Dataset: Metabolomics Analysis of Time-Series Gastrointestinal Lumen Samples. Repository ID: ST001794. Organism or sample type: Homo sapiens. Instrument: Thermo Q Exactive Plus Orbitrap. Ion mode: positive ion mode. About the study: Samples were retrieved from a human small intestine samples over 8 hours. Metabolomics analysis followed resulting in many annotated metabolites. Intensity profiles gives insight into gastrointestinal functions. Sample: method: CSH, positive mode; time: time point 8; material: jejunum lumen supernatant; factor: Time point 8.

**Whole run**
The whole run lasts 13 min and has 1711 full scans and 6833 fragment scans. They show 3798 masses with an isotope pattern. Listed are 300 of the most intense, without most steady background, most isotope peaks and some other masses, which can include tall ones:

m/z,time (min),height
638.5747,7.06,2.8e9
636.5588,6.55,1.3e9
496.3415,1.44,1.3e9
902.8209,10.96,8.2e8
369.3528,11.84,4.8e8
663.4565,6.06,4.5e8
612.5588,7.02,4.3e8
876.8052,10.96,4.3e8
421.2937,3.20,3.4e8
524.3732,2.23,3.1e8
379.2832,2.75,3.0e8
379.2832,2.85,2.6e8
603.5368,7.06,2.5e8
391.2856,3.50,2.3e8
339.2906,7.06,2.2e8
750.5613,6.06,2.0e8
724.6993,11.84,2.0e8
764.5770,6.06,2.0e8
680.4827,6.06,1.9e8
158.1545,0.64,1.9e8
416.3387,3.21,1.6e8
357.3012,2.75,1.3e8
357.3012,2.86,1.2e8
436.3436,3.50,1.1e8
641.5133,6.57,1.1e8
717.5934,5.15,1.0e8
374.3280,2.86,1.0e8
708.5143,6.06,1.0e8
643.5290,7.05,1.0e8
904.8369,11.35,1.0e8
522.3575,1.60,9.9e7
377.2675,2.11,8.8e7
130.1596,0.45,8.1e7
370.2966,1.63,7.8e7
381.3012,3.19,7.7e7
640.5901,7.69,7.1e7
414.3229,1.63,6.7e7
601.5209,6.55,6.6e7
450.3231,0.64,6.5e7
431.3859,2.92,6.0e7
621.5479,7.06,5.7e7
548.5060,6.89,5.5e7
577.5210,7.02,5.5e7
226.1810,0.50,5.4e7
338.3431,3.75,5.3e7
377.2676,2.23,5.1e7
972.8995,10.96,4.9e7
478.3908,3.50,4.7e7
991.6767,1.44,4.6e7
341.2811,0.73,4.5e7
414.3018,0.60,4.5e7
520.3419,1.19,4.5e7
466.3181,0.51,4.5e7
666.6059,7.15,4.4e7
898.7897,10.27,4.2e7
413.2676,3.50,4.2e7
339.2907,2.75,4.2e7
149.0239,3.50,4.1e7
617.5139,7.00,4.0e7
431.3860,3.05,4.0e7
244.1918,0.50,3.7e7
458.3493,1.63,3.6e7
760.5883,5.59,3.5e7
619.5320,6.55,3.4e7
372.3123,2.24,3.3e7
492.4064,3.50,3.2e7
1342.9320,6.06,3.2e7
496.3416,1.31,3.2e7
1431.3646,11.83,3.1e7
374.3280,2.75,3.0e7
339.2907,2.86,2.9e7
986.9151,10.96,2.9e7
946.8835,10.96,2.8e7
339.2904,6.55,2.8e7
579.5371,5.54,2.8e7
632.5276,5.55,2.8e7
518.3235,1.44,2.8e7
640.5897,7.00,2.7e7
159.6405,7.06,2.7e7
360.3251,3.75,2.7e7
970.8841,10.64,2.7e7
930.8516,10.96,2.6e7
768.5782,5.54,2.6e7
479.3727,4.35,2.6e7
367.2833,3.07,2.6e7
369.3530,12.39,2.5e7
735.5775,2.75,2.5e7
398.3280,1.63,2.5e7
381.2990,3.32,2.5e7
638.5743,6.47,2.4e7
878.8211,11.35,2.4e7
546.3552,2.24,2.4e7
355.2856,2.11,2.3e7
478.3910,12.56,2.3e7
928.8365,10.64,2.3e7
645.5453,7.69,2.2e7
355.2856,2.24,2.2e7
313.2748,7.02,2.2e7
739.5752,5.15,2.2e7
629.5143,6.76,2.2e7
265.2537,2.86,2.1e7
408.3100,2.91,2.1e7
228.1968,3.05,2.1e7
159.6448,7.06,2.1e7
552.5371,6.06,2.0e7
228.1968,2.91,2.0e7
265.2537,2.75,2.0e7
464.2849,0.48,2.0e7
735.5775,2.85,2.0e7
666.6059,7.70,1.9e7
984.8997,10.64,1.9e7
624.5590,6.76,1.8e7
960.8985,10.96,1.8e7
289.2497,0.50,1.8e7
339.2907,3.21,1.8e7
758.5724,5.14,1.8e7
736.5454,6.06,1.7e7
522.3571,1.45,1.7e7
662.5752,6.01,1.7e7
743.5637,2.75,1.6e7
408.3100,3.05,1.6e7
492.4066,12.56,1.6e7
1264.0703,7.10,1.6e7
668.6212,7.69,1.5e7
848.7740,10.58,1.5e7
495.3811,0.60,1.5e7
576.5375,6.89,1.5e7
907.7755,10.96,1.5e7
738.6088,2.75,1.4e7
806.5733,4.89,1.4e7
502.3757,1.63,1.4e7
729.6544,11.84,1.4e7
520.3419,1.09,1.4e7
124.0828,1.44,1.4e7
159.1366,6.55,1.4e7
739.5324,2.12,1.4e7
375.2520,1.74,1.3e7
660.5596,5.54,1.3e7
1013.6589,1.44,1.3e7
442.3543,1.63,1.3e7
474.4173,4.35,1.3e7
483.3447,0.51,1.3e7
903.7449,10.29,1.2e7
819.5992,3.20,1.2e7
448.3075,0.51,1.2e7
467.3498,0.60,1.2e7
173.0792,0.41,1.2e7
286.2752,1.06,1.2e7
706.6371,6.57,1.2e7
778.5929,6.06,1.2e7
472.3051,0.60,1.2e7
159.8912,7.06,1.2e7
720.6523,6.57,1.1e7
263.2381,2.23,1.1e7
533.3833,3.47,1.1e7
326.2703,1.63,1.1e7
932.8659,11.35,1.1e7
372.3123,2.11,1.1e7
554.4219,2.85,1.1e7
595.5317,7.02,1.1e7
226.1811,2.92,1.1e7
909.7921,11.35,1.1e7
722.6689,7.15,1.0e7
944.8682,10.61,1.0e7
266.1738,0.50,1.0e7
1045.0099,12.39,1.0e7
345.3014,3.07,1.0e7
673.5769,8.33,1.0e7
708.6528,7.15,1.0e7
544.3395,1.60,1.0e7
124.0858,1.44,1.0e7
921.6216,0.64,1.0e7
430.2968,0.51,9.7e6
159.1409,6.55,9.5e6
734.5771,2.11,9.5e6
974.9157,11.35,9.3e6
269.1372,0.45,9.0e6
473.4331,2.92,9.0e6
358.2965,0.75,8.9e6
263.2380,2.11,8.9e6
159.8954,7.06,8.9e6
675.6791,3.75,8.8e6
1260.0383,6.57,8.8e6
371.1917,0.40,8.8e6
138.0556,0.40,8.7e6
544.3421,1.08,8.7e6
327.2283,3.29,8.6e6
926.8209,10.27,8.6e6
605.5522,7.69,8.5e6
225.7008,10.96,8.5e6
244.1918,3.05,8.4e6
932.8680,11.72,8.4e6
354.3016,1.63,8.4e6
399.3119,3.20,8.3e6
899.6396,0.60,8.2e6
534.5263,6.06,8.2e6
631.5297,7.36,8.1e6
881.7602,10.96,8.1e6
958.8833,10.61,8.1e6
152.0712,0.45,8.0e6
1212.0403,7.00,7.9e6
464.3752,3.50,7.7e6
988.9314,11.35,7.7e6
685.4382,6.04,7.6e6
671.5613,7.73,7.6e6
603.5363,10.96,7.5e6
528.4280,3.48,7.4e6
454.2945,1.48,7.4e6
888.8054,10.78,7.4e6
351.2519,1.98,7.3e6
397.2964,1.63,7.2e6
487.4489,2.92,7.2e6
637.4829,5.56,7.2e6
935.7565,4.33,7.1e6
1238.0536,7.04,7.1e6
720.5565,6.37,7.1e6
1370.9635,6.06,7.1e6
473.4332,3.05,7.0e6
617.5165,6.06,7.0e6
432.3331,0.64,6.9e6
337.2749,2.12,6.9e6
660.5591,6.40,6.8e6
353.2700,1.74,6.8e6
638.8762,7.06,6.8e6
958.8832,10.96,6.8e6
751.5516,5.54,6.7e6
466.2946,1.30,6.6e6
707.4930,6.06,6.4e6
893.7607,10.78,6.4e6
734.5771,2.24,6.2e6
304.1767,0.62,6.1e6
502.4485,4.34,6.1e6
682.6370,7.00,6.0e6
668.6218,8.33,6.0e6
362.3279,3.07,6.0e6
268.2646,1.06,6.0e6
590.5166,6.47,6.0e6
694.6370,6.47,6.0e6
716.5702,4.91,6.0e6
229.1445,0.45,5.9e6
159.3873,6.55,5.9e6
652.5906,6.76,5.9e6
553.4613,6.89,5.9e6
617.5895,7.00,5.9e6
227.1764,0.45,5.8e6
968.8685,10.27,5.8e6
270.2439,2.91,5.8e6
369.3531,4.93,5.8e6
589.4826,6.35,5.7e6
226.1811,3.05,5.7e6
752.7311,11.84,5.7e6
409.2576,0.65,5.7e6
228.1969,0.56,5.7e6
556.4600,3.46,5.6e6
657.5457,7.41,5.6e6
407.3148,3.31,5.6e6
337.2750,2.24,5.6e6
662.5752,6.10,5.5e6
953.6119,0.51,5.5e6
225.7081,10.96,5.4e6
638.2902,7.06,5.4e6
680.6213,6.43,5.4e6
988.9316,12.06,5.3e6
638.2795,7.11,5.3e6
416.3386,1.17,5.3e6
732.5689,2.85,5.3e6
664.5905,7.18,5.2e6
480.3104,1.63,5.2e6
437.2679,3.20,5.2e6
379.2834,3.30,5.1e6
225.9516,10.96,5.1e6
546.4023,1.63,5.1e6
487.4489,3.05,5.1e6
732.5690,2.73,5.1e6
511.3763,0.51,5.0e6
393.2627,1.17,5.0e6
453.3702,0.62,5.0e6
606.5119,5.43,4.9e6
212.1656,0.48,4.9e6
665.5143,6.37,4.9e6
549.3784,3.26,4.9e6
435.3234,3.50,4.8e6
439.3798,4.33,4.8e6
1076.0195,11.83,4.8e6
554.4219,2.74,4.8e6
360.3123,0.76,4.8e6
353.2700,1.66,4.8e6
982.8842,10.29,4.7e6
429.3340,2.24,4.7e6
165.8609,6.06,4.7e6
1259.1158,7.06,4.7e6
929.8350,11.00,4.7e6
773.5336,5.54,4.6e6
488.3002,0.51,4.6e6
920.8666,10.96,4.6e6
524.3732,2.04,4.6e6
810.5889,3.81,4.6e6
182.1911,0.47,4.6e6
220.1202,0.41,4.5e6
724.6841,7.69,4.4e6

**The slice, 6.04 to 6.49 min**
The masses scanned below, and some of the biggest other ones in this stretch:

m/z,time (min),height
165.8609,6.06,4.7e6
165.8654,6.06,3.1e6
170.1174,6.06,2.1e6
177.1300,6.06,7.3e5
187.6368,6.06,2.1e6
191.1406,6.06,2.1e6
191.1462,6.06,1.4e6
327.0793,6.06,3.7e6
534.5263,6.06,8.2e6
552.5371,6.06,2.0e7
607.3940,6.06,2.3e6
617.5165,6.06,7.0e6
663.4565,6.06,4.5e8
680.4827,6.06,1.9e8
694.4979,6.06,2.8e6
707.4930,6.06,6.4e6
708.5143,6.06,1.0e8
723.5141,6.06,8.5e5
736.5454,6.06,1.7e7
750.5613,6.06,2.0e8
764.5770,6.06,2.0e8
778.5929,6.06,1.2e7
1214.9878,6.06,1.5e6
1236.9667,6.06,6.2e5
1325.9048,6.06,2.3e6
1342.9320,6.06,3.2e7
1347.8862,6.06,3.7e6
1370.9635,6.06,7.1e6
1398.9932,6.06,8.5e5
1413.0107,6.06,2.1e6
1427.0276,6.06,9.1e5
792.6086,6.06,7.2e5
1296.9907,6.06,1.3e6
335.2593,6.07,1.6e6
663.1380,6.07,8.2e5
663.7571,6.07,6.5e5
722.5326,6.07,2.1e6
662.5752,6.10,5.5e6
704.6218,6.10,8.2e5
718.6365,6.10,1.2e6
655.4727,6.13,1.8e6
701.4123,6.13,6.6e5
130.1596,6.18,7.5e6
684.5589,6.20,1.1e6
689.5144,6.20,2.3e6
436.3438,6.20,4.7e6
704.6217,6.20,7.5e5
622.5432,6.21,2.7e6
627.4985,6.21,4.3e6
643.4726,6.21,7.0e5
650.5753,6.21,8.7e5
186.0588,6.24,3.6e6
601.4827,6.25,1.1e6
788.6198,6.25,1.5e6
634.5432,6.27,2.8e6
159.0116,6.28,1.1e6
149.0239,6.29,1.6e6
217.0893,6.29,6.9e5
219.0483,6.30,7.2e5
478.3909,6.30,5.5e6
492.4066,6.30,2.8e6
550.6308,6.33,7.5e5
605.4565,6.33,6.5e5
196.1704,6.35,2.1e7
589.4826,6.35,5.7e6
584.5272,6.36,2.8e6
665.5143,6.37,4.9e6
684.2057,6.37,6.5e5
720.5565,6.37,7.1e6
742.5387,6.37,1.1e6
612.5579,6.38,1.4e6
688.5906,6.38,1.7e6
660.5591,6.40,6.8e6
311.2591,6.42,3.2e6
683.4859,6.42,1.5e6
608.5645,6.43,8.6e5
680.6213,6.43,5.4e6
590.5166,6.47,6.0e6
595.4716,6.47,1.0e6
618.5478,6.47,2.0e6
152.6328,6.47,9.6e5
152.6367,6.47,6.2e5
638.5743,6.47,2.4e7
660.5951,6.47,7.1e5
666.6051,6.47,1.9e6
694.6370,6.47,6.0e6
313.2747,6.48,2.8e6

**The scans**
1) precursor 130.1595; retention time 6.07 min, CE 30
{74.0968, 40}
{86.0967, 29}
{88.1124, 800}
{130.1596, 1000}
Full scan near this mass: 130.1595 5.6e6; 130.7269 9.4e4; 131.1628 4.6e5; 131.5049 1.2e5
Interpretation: Ion formula C8H20N+; adduct and structure open.
Peak formulas, by exact mass: m/z 74.0968 C4H12N+ (C4H8 lost) | m/z 88.1124 C5H14N+ (C3H6 lost) | m/z 130.1596 C8H20N+ (precursor)

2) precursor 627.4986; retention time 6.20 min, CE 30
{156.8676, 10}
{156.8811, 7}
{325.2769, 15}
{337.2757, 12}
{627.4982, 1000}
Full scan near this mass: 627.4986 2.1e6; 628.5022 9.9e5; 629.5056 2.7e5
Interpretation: Ion formula C38H68NaO5+; adduct and structure open. Another ion of the same compound would help confirm this.

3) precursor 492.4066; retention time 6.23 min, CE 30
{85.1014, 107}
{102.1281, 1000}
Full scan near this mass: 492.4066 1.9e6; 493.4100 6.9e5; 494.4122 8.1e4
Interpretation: Ion formula probably C30H54NO4+.
Peak formulas, by exact mass: m/z 85.1014 C6H13+

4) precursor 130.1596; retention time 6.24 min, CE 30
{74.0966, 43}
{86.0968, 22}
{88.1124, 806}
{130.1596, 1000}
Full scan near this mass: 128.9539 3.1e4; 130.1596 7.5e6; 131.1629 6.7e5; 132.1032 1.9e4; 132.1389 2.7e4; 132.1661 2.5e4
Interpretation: Ion formula C8H20N+; adduct and structure open.
Peak formulas, by exact mass: m/z 74.0966 C4H12N+ (C4H8 lost) | m/z 88.1124 C5H14N+ (C3H6 lost) | m/z 130.1596 C8H20N+ (precursor)

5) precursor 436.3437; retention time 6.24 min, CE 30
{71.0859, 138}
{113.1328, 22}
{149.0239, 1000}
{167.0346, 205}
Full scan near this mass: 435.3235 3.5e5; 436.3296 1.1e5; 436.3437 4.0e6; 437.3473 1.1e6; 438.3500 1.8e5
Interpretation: Ion C26H46NO4+, likely [M+NH4]+ of C26H42O4; structure open.
Ranked candidates for C26H42O4 [M+NH4]+: Dinonyl phthalate, CCCCCCCCCOC(=O)c1ccccc1C(=O)OCCCCCCCCC (0.11) | Octyl decyl phthalate, CCCCCCCCCCOC(=O)c1ccccc1C(=O)OCCCCCCCC (0.05) | 1-O-heptyl 2-O-undecyl benzene-1,2-dicarboxylate, CCCCCCCCCCCOC(=O)c1ccccc1C(=O)OCCCCCCC (0.04) | bis(2-ethylheptyl) benzene-1,2-dicarboxylate, CCCCCC(CC)COC(=O)c1ccccc1C(=O)OCC(CC)CCCCC (0.03) | not listed (0.77)
Peak formulas, by exact mass: m/z 71.0859 C5H11+ | m/z 149.0239 C8H5O3+ | m/z 167.0346 C8H7O4+

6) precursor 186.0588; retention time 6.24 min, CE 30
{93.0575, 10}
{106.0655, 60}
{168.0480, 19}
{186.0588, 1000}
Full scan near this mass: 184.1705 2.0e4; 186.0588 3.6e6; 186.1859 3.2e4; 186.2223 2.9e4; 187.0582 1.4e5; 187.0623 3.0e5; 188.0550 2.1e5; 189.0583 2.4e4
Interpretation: Ion formula probably C8H12NO2S+. The call may need more than this one scan.
Peak formulas, by exact mass: m/z 93.0575 C6H7N+• | m/z 106.0655 C7H8N+ (CH4O2S lost) | m/z 168.0480 C8H10NOS+ (H2O lost) | m/z 186.0588 C8H12NO2S+ (precursor)

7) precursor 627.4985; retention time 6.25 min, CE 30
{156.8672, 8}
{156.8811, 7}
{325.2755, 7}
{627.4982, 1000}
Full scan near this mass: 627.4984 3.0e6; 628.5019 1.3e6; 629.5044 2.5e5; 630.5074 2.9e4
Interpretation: Ion formula C38H68NaO5+; adduct and structure open. Another ion of the same compound would help confirm this.

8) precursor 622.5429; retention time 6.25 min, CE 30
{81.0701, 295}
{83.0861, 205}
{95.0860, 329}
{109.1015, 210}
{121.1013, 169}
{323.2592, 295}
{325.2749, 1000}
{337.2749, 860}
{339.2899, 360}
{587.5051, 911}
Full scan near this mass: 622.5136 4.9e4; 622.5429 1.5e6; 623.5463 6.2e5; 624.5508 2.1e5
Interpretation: Elutes with scan 2, and together they fit one molecule, C38H68O5, as [M+Na]+ there and [M+NH4]+ here. diacylglycerol; DG 35:3; C38H68O5; [M+NH4]+.
Peak formulas, by exact mass: m/z 81.0701 C6H9+ | m/z 83.0861 C6H11+ | m/z 95.0860 C7H11+ | m/z 109.1015 C8H13+ | m/z 121.1013 C9H13+ | m/z 323.2592 C20H35O3+ | m/z 325.2749 C20H37O3+ | m/z 337.2749 C21H37O3+ | m/z 339.2899 C21H39O3+ | m/z 587.5051 C38H67O4+ (H2O + NH3 lost)

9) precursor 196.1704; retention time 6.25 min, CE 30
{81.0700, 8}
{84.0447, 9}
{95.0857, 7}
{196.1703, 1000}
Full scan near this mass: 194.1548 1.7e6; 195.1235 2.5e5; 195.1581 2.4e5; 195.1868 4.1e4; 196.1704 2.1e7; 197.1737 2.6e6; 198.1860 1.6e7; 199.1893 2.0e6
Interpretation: Ion formula C12H22NO+; adduct and structure open.
Peak formulas, by exact mass: m/z 81.0700 C6H9+ | m/z 84.0447 C4H6NO+ | m/z 95.0857 C7H11+ | m/z 196.1703 C12H22NO+ (precursor)

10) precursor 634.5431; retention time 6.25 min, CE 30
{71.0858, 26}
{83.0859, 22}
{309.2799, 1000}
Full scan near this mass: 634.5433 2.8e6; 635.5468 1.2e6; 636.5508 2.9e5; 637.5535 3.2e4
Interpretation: Ion C39H72NO5+, likely [M+NH4]+ of C39H68O5; structure open.
Ranked candidates for C39H68O5 [M+NH4]+: CCCCCCCCC=CCCCCCCCC(=O)OCCOCCOCCOc1ccc(CCCCCCCCC)cc1 (in silico) (0.15) | not listed (0.85)
Peak formulas, by exact mass: m/z 309.2799 C20H37O2+

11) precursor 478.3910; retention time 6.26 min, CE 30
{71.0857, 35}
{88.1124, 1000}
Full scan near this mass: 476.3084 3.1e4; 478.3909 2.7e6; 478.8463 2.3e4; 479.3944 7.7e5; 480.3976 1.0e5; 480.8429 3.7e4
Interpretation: Ion formula C29H52NO4+; adduct and structure open.
Peak formulas, by exact mass: m/z 88.1124 C5H14N+

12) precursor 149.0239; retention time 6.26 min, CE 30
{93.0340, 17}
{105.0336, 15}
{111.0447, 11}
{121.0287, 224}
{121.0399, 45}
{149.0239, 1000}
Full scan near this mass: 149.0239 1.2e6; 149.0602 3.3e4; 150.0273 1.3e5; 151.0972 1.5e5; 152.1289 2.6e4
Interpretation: Ion formula C8H5O3+; adduct and structure open. May be an in-source fragment.
Peak formulas, by exact mass: m/z 93.0340 C6H5O+ (C2O2 lost) | m/z 105.0336 C7H5O+ (CO2 lost) | m/z 121.0287 C7H5O2+ (CO lost) | m/z 149.0239 C8H5O3+ (precursor)

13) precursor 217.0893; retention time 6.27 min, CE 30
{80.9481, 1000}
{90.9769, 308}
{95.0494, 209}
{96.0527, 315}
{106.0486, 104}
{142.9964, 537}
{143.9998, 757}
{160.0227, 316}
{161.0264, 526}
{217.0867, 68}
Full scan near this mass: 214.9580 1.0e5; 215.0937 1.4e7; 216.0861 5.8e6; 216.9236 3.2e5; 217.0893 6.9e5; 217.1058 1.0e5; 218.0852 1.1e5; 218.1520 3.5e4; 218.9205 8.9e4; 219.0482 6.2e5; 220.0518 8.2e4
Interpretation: Precursor loses C4H8 to 161.0264. Fragments with one fitting formula: 95.0494 C6H7O+.

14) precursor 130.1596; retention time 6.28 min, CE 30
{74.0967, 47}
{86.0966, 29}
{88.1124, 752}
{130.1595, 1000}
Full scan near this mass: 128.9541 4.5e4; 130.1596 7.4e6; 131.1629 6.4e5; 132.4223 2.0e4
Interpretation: Ion formula C8H20N+; adduct and structure open.
Peak formulas, by exact mass: m/z 74.0967 C4H12N+ (C4H8 lost) | m/z 88.1124 C5H14N+ (C3H6 lost) | m/z 130.1595 C8H20N+ (precursor)

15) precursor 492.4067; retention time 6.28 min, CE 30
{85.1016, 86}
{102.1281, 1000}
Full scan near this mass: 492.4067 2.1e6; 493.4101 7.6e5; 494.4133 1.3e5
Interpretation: Ion formula probably C30H54NO4+.
Peak formulas, by exact mass: m/z 85.1016 C6H13+

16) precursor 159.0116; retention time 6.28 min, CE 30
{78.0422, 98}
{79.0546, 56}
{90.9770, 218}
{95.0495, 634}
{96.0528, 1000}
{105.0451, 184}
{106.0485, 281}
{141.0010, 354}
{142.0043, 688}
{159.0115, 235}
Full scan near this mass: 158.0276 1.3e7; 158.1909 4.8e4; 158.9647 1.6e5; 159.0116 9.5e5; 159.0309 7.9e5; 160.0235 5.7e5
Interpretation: Ion formula C6H7O3S+; adduct and structure open. Much of the strong signal is not assigned to this ion. The spectrum may be mixed.

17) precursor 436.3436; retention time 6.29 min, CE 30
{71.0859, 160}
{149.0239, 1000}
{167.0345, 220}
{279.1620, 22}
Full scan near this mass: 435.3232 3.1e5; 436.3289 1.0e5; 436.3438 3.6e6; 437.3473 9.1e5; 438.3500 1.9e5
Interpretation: Ion C26H46NO4+, likely [M+NH4]+ of C26H42O4; structure open.
Ranked candidates for C26H42O4 [M+NH4]+: Dinonyl phthalate, CCCCCCCCCOC(=O)c1ccccc1C(=O)OCCCCCCCCC (0.11) | Octyl decyl phthalate, CCCCCCCCCCOC(=O)c1ccccc1C(=O)OCCCCCCCC (0.05) | 1-O-heptyl 2-O-undecyl benzene-1,2-dicarboxylate, CCCCCCCCCCCOC(=O)c1ccccc1C(=O)OCCCCCCC (0.04) | bis(2-ethylheptyl) benzene-1,2-dicarboxylate, CCCCCC(CC)COC(=O)c1ccccc1C(=O)OCC(CC)CCCCC (0.03) | not listed (0.77)
Peak formulas, by exact mass: m/z 71.0859 C5H11+ | m/z 149.0239 C8H5O3+ | m/z 167.0345 C8H7O4+

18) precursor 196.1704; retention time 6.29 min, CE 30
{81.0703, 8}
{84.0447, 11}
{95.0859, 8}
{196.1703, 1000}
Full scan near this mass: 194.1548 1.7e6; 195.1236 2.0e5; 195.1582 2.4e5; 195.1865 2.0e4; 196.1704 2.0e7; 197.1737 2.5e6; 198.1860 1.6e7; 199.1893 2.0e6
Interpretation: Ion formula C12H22NO+; adduct and structure open.
Peak formulas, by exact mass: m/z 81.0703 C6H9+ | m/z 84.0447 C4H6NO+ | m/z 95.0859 C7H11+ | m/z 196.1703 C12H22NO+ (precursor)

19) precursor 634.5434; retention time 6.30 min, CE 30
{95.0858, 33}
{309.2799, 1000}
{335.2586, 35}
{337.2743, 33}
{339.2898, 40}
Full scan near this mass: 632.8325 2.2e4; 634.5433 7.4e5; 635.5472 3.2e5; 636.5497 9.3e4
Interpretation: Ion C39H72NO5+, likely [M+NH4]+ of C39H68O5; structure open.
Ranked candidates for C39H68O5 [M+NH4]+: CCCCCCCCC=CCCCCCCCC(=O)OCCOCCOCCOc1ccc(CCCCCCCCC)cc1 (in silico) (0.15) | not listed (0.85)
Peak formulas, by exact mass: m/z 309.2799 C20H37O2+

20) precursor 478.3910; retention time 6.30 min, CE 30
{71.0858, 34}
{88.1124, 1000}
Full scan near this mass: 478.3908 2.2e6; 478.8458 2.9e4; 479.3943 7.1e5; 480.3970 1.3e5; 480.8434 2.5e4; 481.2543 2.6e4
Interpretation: Ion formula C29H52NO4+; adduct and structure open.
Peak formulas, by exact mass: m/z 88.1124 C5H14N+

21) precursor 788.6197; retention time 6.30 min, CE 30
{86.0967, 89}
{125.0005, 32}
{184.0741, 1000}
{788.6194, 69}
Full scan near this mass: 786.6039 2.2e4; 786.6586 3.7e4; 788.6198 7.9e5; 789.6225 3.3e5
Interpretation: Lipid PC 36:1 (C44H86NO8P, [M+H]+); chains and positions are not fixed.
Peak formulas, by exact mass: m/z 86.0967 C5H12N+ | m/z 184.0741 C5H15NO4P+ | m/z 788.6194 C44H87NO8P+ (precursor)

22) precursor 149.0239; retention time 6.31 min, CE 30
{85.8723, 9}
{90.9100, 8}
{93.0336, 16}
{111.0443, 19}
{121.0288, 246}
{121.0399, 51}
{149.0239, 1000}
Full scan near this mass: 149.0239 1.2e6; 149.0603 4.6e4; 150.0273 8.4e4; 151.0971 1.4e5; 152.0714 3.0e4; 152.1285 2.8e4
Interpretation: Ion formula C8H5O3+; adduct and structure open. May be an in-source fragment.
Peak formulas, by exact mass: m/z 93.0336 C6H5O+ (C2O2 lost) | m/z 121.0288 C7H5O2+ (CO lost) | m/z 149.0239 C8H5O3+ (precursor)

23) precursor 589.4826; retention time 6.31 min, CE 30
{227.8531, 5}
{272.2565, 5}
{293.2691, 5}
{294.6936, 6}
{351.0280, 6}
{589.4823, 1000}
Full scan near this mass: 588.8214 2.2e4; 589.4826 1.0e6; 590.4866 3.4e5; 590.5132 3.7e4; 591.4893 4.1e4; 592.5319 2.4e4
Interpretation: Ion formula C35H66NaO5+; adduct and structure open. Another ion of the same compound would help confirm this.

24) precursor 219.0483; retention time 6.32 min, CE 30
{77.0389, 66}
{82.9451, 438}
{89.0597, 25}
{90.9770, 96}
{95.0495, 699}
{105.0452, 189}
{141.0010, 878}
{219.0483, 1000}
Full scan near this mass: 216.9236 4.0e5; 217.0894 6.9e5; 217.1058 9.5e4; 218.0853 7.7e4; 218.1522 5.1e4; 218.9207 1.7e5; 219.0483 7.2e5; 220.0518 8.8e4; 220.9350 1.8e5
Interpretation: Likely Diphenylsulfone, O=S(=O)(c1ccccc1)c1ccccc1 (C12H10O2S, [M+H]+).
Ranked candidates for C12H10O2S [M+H]+: Diphenylsulfone, O=S(=O)(c1ccccc1)c1ccccc1 (0.87) | not listed (0.13)
Peak formulas, by exact mass: m/z 77.0389 C6H5+ phenyl | m/z 95.0495 C6H7O+ | m/z 141.0010 C6H5O2S+ from *S(=O)(=O)c1ccccc1 | m/z 219.0483 C12H11O2S+ (precursor)

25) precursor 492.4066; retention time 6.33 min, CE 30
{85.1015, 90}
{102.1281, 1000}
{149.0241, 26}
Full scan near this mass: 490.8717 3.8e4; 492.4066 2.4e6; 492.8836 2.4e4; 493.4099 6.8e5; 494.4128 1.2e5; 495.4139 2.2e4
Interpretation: Ion formula probably C30H54NO4+.
Peak formulas, by exact mass: m/z 85.1015 C6H13+

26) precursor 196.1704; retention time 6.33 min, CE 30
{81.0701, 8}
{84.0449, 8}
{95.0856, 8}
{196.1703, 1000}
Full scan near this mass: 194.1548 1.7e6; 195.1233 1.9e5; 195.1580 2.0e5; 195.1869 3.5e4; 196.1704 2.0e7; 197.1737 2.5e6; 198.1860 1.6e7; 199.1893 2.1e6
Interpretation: Ion formula C12H22NO+; adduct and structure open.
Peak formulas, by exact mass: m/z 81.0701 C6H9+ | m/z 84.0449 C4H6NO+ | m/z 95.0856 C7H11+ | m/z 196.1703 C12H22NO+ (precursor)

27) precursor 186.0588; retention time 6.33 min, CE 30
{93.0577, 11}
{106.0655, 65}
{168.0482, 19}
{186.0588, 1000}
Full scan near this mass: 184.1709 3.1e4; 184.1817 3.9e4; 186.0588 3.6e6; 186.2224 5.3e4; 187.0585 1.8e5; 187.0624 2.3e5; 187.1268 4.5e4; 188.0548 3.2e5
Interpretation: Ion formula probably C8H12NO2S+. The call may need more than this one scan.
Peak formulas, by exact mass: m/z 93.0577 C6H7N+• | m/z 106.0655 C7H8N+ (CH4O2S lost) | m/z 168.0482 C8H10NOS+ (H2O lost) | m/z 186.0588 C8H12NO2S+ (precursor)

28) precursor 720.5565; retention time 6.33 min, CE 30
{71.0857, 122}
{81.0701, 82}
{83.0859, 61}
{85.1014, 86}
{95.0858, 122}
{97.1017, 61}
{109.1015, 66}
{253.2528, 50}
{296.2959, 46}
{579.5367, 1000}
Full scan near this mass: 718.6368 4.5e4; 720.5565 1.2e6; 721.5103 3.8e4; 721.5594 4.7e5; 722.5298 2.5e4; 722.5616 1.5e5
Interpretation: Fragments are those of a phosphatidylethanolamine. Mass fits PE 34:0, C39H78NO8P, as [M+H]+.
Peak formulas, by exact mass: m/z 71.0857 C5H11+ | m/z 81.0701 C6H9+ | m/z 83.0859 C6H11+ | m/z 85.1014 C6H13+ | m/z 95.0858 C7H11+ | m/z 97.1017 C7H13+ | m/z 109.1015 C8H13+ | m/z 253.2528 C17H33O+ | m/z 296.2959 C19H38NO+ | m/z 579.5367 C37H71O4+

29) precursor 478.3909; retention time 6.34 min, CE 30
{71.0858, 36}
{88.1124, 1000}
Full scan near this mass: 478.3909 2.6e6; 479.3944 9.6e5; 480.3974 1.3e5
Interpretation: Ion formula probably C29H52NO4+.
Peak formulas, by exact mass: m/z 88.1124 C5H14N+

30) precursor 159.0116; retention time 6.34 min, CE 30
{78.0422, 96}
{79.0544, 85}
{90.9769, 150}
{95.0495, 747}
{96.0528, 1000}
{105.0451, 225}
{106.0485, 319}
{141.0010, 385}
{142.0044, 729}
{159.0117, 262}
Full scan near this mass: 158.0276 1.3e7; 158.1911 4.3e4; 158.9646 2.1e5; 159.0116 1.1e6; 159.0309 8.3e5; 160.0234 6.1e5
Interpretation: Ion formula C6H7O3S+; adduct and structure open. Much of the strong signal is not assigned to this ion. The spectrum may be mixed.

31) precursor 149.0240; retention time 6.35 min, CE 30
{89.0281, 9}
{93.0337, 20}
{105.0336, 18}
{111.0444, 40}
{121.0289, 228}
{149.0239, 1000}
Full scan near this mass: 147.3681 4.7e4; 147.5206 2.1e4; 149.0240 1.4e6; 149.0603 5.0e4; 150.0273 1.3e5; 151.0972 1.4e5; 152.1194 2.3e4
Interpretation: Ion formula C8H5O3+; adduct and structure open. May be an in-source fragment.
Peak formulas, by exact mass: m/z 93.0337 C6H5O+ (C2O2 lost) | m/z 105.0336 C7H5O+ (CO2 lost) | m/z 121.0289 C7H5O2+ (CO lost) | m/z 149.0239 C8H5O3+ (precursor)

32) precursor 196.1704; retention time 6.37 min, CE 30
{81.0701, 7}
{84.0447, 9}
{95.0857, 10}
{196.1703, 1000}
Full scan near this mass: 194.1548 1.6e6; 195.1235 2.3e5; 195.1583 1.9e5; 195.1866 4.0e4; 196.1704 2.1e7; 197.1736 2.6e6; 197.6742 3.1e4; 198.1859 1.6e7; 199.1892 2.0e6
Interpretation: Ion formula C12H22NO+; adduct and structure open.
Peak formulas, by exact mass: m/z 81.0701 C6H9+ | m/z 84.0447 C4H6NO+ | m/z 95.0857 C7H11+ | m/z 196.1703 C12H22NO+ (precursor)

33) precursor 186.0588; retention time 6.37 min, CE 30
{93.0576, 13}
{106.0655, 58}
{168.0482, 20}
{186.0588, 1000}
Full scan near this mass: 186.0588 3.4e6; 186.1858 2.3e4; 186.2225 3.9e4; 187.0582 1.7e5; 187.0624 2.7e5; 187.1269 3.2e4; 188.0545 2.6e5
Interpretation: Ion formula probably C8H12NO2S+. The call may need more than this one scan.
Peak formulas, by exact mass: m/z 93.0576 C6H7N+• | m/z 106.0655 C7H8N+ (CH4O2S lost) | m/z 168.0482 C8H10NOS+ (H2O lost) | m/z 186.0588 C8H12NO2S+ (precursor)

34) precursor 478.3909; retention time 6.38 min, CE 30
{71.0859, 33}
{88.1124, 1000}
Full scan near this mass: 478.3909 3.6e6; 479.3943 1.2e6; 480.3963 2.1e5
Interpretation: Ion formula probably C29H52NO4+.
Peak formulas, by exact mass: m/z 88.1124 C5H14N+

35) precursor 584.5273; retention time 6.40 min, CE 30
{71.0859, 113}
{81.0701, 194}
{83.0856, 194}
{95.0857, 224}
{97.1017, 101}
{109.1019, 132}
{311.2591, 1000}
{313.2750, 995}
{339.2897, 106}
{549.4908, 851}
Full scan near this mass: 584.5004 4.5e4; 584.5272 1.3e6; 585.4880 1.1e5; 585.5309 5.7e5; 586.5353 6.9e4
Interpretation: Elutes with scan 23, and together they fit one molecule, C35H66O5, as [M+Na]+ there and [M+NH4]+ here. [M+NH4]+ of DG 16:0_16:1, C35H66O5 (rule-based lipid annotation).
Peak formulas, by exact mass: m/z 71.0859 C5H11+ | m/z 81.0701 C6H9+ | m/z 83.0856 C6H11+ | m/z 95.0857 C7H11+ | m/z 97.1017 C7H13+ | m/z 109.1019 C8H13+ | m/z 311.2591 C19H35O3+ | m/z 313.2750 C19H37O3+ | m/z 339.2897 C21H39O3+ | m/z 549.4908 C35H65O4+ (H2O + NH3 lost)

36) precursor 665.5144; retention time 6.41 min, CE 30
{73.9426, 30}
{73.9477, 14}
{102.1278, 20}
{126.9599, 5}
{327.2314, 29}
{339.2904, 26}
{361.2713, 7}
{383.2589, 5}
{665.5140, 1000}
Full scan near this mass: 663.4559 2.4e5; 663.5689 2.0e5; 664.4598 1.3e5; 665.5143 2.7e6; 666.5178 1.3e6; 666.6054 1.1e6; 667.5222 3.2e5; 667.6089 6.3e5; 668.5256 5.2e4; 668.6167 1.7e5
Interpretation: Ion formula probably C41H70NaO5+.

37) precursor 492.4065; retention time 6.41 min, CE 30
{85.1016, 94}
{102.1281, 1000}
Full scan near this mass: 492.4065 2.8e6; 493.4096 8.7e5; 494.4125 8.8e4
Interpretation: Ion formula probably C30H54NO4+.
Peak formulas, by exact mass: m/z 85.1016 C6H13+

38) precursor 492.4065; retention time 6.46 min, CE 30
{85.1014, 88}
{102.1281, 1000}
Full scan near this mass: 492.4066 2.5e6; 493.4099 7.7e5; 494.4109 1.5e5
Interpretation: Ion formula probably C30H54NO4+.
Peak formulas, by exact mass: m/z 85.1014 C6H13+

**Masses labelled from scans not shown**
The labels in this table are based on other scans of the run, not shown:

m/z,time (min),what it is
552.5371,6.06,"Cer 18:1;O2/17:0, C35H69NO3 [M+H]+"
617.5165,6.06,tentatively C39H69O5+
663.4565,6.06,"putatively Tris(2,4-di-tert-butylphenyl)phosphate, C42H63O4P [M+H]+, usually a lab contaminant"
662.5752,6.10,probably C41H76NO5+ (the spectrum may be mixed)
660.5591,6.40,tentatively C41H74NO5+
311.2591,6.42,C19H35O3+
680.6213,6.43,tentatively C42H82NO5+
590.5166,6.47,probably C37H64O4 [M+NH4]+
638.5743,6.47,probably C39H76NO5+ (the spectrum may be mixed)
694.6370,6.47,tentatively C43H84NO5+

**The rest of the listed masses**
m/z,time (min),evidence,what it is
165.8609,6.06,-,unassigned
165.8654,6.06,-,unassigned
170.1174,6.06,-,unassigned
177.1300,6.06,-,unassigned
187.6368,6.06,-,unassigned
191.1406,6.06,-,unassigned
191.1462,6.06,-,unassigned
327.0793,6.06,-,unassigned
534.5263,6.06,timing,probably [M+H-H2O]+ of the molecule that gives 552.5371 (Cer 18:1;O2/17:0)
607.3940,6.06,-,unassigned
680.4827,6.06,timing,"probably [M+NH4]+ of the molecule that gives 663.4565 (putatively Tris(2,4-di-tert-butylphenyl)phosphate), usually a lab contaminant"
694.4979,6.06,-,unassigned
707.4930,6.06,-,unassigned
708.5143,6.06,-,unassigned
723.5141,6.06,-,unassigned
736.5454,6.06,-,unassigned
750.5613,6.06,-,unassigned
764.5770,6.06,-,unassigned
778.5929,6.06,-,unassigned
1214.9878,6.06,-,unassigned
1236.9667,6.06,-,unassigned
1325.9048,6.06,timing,"probably [2M+H]+ of the molecule that gives 663.4565 (putatively Tris(2,4-di-tert-butylphenyl)phosphate), usually a lab contaminant"
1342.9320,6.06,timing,"probably [2M+NH4]+ of the molecule that gives 663.4565 (putatively Tris(2,4-di-tert-butylphenyl)phosphate), usually a lab contaminant"
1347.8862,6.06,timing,"probably [2M+Na]+ of the molecule that gives 663.4565 (putatively Tris(2,4-di-tert-butylphenyl)phosphate), usually a lab contaminant"
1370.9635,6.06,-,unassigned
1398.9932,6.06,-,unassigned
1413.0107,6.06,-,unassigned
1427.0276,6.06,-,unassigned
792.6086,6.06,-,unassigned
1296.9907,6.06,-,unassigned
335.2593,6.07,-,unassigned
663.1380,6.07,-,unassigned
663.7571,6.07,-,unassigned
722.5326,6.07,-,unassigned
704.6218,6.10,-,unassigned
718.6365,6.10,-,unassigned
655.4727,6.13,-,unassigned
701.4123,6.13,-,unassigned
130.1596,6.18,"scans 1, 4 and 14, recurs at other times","C8H20N+ (perhaps background, or a peak's tail)"
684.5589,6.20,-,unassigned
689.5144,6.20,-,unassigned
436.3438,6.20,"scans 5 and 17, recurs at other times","probably C26H42O4 [M+NH4]+ (perhaps background, or a peak's tail)"
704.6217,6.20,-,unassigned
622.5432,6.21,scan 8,"DG 35:3, C38H68O5 [M+NH4]+"
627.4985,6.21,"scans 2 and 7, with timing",probably [M+Na]+ of the molecule that gives 622.5432 (DG 35:3)
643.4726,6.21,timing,probably [M+K]+ of the molecule that gives 622.5432 (DG 35:3)
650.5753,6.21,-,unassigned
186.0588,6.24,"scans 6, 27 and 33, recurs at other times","tentatively C8H12NO2S+ (perhaps background, or a peak's tail)"
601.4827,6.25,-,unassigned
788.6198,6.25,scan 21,"PC 36:1, C44H86NO8P [M+H]+"
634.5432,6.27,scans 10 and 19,probably C39H68O5 [M+NH4]+
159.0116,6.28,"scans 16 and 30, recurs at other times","probably C6H7O3S+ (the spectrum may be mixed) (perhaps background, or a peak's tail)"
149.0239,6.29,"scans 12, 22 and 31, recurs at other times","C8H5O3+ (perhaps background, or a peak's tail)"
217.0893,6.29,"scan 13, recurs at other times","unassigned (perhaps background, or a peak's tail)"
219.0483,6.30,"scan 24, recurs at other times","likely Diphenylsulfone, C12H10O2S [M+H]+, usually a lab contaminant (perhaps background, or a peak's tail)"
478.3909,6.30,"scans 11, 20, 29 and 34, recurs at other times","C29H52NO4+ (perhaps background, or a peak's tail)"
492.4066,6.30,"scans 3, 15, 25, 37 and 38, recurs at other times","tentatively C30H54NO4+ (perhaps background, or a peak's tail)"
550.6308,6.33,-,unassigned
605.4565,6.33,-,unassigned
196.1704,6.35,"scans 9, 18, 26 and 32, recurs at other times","C12H22NO+ (perhaps background, or a peak's tail)"
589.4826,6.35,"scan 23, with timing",probably [M+Na]+ of the molecule that gives 584.5272 (DG 16:0_16:1)
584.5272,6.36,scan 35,"DG 16:0_16:1, C35H66O5 [M+NH4]+"
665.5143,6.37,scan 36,tentatively C41H70NaO5+
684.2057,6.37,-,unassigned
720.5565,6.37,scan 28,"PE 34:0, C39H78NO8P [M+H]+"
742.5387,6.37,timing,probably [M+Na]+ of the molecule that gives 720.5565 (PE 34:0)
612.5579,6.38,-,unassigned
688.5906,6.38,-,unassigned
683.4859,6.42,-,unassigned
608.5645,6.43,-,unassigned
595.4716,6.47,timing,probably [M+Na]+ of the molecule that gives 590.5166 (C37H64O4)
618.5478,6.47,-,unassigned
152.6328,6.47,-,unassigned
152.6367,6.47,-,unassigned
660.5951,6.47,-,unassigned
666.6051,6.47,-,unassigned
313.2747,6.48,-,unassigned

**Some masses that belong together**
- At 6.06 min, 5 masses probably come from one molecule, putatively Tris(2,4-di-tert-butylphenyl)phosphate (C42H63O4P), usually a lab contaminant: 663.4565 [M+H]+, 680.4827 [M+NH4]+, 1325.9048 [2M+H]+, 1347.8862 [2M+Na]+ and 1342.9320 [2M+NH4]+.
- At 6.06 min, 2 masses probably come from one molecule, Cer 18:1;O2/17:0 (C35H69NO3): 552.5371 [M+H]+ and 534.5263 [M+H-H2O]+.
- At 6.21 min, 3 masses probably come from one molecule, DG 35:3 (C38H68O5): 622.5432 [M+NH4]+, 627.4985 [M+Na]+ and 643.4726 [M+K]+.
- At 6.36 min, 2 masses probably come from one molecule, DG 16:0_16:1 (C35H66O5): 584.5272 [M+NH4]+ and 589.4826 [M+Na]+.
- At 6.37 min, 2 masses probably come from one molecule, PE 34:0 (C39H78NO8P): 720.5565 [M+H]+ and 742.5387 [M+Na]+.
- At 6.47 min, 2 masses probably come from one molecule, C37H64O4: 590.5166 [M+NH4]+ and 595.4716 [M+Na]+.